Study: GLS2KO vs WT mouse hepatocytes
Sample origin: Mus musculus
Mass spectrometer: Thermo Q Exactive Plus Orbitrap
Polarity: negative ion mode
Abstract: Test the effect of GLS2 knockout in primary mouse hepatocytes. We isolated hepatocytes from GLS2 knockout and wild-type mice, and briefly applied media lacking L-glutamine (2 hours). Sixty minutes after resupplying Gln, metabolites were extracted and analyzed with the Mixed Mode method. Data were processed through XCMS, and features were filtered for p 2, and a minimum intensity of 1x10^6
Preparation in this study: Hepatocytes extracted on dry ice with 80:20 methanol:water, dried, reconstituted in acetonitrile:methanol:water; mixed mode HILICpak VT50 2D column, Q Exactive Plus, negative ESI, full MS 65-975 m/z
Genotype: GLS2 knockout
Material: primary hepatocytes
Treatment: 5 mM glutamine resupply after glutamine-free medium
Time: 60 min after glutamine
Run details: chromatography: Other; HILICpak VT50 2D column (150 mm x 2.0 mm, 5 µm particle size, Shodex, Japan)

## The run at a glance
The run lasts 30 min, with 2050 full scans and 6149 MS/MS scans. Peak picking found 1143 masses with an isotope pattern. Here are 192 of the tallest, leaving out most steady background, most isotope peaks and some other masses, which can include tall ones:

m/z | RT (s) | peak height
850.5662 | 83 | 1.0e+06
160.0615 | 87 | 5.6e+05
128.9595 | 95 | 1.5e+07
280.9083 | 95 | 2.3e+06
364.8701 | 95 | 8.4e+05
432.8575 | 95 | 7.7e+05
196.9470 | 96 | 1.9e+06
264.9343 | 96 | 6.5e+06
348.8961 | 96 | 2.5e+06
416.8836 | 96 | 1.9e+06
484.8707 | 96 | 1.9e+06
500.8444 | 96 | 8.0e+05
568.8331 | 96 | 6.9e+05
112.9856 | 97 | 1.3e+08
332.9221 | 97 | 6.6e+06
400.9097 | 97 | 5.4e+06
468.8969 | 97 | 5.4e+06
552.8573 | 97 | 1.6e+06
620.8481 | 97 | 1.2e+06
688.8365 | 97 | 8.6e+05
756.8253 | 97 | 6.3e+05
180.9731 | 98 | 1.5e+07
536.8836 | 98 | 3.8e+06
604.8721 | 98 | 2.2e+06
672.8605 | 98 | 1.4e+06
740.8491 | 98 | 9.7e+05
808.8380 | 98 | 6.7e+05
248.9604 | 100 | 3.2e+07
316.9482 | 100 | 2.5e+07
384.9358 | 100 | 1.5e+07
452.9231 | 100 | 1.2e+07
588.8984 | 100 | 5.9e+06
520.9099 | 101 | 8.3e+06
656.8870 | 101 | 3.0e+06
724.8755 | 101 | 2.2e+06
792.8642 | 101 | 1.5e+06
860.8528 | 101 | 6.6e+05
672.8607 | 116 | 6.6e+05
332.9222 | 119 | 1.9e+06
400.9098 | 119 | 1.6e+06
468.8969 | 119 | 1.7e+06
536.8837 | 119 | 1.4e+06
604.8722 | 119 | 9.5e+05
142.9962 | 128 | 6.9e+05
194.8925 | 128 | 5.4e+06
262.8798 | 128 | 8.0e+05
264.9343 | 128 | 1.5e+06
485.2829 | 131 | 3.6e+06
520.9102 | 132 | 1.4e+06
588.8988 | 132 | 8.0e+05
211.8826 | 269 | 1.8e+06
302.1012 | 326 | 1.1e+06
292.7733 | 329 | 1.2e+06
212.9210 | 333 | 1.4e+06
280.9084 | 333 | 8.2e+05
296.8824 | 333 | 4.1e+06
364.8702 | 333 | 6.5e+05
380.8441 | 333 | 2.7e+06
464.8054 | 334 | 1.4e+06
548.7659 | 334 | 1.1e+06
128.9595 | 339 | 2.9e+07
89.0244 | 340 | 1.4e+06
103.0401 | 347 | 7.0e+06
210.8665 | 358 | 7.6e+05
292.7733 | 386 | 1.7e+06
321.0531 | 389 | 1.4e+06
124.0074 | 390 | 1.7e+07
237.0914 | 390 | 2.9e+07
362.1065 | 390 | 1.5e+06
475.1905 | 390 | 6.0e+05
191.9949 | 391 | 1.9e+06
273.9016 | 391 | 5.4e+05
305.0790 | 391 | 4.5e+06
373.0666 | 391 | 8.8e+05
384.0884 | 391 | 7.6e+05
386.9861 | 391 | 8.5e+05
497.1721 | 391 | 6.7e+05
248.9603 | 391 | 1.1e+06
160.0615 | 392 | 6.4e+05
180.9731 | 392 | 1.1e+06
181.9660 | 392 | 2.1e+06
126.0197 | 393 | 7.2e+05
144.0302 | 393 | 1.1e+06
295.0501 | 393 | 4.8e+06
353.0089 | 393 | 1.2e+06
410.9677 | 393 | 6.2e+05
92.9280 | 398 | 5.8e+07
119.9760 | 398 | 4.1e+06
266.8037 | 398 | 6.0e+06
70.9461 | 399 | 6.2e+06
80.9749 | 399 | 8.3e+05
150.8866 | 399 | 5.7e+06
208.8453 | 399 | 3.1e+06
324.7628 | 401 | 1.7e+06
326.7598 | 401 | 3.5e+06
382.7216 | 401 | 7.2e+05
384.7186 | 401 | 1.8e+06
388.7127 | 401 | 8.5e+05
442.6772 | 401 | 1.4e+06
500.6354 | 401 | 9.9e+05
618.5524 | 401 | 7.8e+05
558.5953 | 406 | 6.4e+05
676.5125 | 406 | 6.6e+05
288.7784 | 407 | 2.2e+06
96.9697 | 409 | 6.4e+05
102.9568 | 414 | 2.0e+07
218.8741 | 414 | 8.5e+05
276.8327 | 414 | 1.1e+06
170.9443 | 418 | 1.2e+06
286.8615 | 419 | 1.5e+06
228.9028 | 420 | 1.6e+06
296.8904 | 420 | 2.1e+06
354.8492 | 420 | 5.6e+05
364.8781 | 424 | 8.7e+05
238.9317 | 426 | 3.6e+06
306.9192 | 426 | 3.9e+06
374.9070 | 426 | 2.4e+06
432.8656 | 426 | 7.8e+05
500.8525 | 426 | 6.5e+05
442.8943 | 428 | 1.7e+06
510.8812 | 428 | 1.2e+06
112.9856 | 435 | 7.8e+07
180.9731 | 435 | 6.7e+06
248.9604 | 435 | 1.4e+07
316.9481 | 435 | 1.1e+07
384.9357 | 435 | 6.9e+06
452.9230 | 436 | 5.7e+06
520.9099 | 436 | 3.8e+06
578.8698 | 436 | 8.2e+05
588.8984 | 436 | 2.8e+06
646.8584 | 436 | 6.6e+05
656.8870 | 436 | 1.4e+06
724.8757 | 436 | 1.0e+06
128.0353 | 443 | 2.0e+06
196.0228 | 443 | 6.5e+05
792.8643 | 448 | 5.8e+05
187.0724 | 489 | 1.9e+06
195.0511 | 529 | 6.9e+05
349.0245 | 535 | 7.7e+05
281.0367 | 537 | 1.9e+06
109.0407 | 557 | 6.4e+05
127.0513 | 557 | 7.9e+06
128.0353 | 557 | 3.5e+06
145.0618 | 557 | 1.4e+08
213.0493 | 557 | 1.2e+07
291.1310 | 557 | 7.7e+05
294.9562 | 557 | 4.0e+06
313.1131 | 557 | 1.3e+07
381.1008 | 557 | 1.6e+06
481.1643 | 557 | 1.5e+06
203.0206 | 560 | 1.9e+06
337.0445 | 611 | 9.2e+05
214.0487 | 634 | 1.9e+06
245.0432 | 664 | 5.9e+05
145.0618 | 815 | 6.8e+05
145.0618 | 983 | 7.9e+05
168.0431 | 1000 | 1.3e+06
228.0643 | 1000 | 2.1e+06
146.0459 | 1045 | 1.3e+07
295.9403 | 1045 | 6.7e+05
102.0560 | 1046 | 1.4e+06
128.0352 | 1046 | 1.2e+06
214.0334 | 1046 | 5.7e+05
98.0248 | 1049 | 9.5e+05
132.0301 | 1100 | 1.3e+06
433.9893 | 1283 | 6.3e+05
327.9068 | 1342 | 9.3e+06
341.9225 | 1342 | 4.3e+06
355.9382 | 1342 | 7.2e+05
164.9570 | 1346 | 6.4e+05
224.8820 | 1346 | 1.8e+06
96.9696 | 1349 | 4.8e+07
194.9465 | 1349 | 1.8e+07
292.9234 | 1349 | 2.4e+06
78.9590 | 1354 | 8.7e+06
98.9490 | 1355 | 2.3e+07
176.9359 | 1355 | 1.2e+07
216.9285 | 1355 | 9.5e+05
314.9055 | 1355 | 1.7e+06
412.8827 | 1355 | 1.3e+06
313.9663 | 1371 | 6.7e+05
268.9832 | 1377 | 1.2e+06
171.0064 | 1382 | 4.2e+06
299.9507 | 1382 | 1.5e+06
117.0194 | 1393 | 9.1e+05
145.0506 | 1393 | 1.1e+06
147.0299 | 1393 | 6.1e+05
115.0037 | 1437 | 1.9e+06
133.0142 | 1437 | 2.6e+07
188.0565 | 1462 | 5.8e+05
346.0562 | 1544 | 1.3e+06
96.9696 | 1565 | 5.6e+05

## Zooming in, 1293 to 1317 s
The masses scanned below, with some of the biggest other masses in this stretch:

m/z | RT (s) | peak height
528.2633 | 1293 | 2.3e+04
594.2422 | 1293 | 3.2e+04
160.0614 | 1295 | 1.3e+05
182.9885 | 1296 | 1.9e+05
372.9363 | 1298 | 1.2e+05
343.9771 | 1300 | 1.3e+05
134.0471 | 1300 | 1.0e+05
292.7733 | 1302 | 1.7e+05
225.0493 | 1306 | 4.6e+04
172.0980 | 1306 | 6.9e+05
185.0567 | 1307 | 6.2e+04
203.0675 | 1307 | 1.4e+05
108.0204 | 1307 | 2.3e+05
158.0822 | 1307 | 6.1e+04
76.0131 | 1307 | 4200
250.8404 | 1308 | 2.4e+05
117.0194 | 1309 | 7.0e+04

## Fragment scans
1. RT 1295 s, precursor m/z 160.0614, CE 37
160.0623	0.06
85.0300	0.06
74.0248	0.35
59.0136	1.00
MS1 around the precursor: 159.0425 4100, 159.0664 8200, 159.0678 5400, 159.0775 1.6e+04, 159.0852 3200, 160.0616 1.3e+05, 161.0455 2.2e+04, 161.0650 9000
Ion formula C6H10NO4-; adduct and structure open.
Peaks: 160.0623 C6H10NO4- (precursor); 85.0300 C4H5O2- (loss of C2H5NO2); 74.0248 C2H4NO2- (loss of C4H6O2); 59.0136 C2H3O2-

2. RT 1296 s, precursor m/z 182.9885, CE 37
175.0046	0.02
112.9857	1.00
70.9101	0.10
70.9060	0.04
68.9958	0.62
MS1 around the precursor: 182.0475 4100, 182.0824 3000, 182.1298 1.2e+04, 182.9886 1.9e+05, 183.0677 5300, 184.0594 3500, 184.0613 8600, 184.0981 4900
Reads as inorganic or metal-containing ion.

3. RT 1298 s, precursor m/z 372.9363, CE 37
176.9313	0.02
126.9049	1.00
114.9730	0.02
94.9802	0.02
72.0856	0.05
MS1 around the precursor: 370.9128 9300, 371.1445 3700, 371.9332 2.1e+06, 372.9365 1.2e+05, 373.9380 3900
Reads as inorganic or metal-containing ion.

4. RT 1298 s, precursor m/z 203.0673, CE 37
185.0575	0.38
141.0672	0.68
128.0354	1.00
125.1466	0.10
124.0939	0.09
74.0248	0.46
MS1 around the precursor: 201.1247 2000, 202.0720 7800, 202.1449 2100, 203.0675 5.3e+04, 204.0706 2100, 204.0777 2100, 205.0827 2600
Best ion formula, uncertain: C7H11N2O5-. This spectrum alone may not be enough to confirm it.
Peaks: 185.0575 C7H9N2O4- (loss of H2O); 141.0672 C6H9N2O2- (loss of CH2O3); 128.0354 C5H6NO3- (loss of C2H5NO2); 74.0248 C2H4NO2-

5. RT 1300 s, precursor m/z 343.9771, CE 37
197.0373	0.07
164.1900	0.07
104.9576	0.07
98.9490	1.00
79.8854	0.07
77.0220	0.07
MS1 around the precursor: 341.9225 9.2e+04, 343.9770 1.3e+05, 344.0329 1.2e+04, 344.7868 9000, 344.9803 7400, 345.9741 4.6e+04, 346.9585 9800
Reads as inorganic or metal-containing ion.

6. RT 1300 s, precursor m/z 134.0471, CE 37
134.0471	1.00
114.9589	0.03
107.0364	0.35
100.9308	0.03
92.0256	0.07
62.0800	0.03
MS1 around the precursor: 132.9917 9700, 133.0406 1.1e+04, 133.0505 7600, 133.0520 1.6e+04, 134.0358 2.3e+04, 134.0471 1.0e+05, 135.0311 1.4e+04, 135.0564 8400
Ion formula C5H4N5-; adduct and structure open.
Peaks: 134.0471 C5H4N5- (precursor); 107.0364 C4H3N4- (loss of HCN); 92.0256 C4H2N3- (loss of CH2N2)

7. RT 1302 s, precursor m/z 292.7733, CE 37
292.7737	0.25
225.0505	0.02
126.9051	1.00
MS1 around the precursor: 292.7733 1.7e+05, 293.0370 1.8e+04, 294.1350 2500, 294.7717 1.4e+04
Reads as inorganic or metal-containing ion.

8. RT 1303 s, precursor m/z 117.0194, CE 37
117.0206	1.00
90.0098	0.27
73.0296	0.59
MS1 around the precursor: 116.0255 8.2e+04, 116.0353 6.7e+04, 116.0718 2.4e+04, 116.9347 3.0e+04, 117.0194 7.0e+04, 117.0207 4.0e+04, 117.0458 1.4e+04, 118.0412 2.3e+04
Ion formula C4H5O4-; adduct and structure open.
Peaks: 117.0206 C4H5O4- (precursor); 73.0296 C3H5O2- (loss of CO2)

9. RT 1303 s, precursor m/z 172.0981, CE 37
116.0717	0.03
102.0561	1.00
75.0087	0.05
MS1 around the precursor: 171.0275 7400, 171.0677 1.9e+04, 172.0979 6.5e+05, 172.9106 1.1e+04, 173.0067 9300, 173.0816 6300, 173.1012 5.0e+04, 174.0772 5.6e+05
C8H14NO3-; most likely C8H15NO3 as [M-H]-. No structure assigned. Likely class: Carboxylic acids and derivatives.
Peaks: 102.0561 C4H8NO2- (loss of C4H6O); 75.0087 C2H3O3- (loss of C6H11N)

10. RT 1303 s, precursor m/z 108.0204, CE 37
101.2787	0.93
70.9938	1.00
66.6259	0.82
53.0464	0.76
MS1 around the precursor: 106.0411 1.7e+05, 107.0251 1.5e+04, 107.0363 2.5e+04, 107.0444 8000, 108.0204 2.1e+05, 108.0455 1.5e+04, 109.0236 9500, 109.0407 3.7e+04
Ion formula C4H2N3O-; adduct and structure open. This scan alone may not settle the call. Some main peaks are unassigned, so the spectrum may be mixed.

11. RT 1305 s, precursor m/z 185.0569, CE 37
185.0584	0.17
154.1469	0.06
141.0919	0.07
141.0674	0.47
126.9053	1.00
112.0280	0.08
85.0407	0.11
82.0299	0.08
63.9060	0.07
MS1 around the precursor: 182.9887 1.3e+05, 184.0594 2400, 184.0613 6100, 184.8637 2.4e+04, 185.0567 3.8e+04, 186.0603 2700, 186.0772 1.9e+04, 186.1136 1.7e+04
Appears at about the same time as scan 4, and the two masses fit one molecule, C7H12N2O5, as [M-H]- there and [M-H-H2O]- here. That would make the ion C7H9N2O4-.

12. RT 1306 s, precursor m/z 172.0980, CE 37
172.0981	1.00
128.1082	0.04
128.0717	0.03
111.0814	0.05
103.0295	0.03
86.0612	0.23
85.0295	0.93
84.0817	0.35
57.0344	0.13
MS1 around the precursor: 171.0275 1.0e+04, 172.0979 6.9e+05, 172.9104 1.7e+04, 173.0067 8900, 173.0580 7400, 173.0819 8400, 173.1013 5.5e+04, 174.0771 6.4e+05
Ion formula C8H14NO3-; adduct and structure open.
Peaks: 172.0981 C8H14NO3- (precursor); 111.0814 C7H11O- (loss of CH3NO2); 86.0612 C4H8NO- (loss of C4H6O2); 85.0295 C4H5O2- (loss of C4H9NO); 84.0817 C5H10N- (loss of C3H4O3); 57.0344 C3H5O-

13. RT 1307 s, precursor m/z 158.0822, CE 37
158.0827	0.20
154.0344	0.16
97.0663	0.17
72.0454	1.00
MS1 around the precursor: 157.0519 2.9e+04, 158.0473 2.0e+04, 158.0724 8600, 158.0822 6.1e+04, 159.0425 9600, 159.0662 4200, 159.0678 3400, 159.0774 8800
C7H12NO3-; most likely C7H13NO3 as [M-H]-. No structure assigned.
Peaks: 158.0827 C7H12NO3- (precursor); 97.0663 C6H9O- (loss of CH3NO2); 72.0454 C3H6NO- (loss of C4H6O2)

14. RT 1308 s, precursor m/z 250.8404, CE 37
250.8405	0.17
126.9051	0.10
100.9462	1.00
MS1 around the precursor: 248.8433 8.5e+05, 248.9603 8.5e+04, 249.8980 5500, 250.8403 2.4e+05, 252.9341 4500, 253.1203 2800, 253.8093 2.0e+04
Reads as inorganic or metal-containing ion.

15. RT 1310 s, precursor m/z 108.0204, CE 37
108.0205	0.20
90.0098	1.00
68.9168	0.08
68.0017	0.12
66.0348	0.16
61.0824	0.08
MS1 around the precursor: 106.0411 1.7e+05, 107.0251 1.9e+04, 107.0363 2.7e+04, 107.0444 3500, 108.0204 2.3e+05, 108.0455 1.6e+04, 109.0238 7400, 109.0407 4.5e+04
C4H2N3O-; most likely C4H3N3O as [M-H]-. No structure assigned.
Peaks: 108.0205 C4H2N3O- (precursor); 90.0098 C4N3- (loss of H2O); 68.0017 C2N2O-•

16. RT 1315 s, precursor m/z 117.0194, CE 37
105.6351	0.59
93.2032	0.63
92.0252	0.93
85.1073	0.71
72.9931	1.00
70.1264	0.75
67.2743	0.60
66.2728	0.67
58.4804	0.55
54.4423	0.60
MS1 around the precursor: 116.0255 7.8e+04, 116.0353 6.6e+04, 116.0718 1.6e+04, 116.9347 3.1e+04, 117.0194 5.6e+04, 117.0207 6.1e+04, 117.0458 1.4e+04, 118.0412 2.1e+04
Ion formula C4H5O4-; adduct and structure open. Some main peaks are unassigned, so the spectrum may be mixed. The spectrum may be mixed.

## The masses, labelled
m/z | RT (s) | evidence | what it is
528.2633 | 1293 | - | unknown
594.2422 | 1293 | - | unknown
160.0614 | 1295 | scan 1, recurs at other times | C6H10NO4- (perhaps background, or a peak's tail)
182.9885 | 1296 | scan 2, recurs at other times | probably an inorganic or metal-containing ion (perhaps background, or a peak's tail)
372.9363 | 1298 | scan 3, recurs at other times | probably an inorganic or metal-containing ion (perhaps background, or a peak's tail)
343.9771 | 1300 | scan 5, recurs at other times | probably an inorganic or metal-containing ion (perhaps background, or a peak's tail)
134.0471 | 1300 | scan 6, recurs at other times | C5H4N5- (perhaps background, or a peak's tail)
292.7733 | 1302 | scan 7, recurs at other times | probably an inorganic or metal-containing ion (perhaps background, or a peak's tail)
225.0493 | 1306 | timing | probably [M+Na-2H]- of the molecule that gives 203.0675 (tentatively C7H12N2O5)
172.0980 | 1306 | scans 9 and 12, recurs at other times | probably C8H15NO3 [M-H]- (perhaps background, or a peak's tail)
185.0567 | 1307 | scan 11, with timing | probably [M-H-H2O]- of the molecule that gives 203.0675 (tentatively C7H12N2O5)
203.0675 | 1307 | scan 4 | tentatively C7H11N2O5-, which with 225.0493 and 185.0567 fits [M-H]- of C7H12N2O5
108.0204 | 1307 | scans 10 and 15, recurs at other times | probably C4H3N3O [M-H]- (perhaps background, or a peak's tail)
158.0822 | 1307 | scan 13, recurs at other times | probably C7H13NO3 [M-H]- (perhaps background, or a peak's tail)
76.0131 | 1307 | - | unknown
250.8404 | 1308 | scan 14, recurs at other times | probably an inorganic or metal-containing ion (perhaps background, or a peak's tail)
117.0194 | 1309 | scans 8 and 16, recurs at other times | C4H5O4- (perhaps background, or a peak's tail)

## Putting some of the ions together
- At 1307 s, 3 masses probably come from one molecule, C7H12N2O5: 203.0675 [M-H]-, 225.0493 [M+Na-2H]- and 185.0567 [M-H-H2O]-.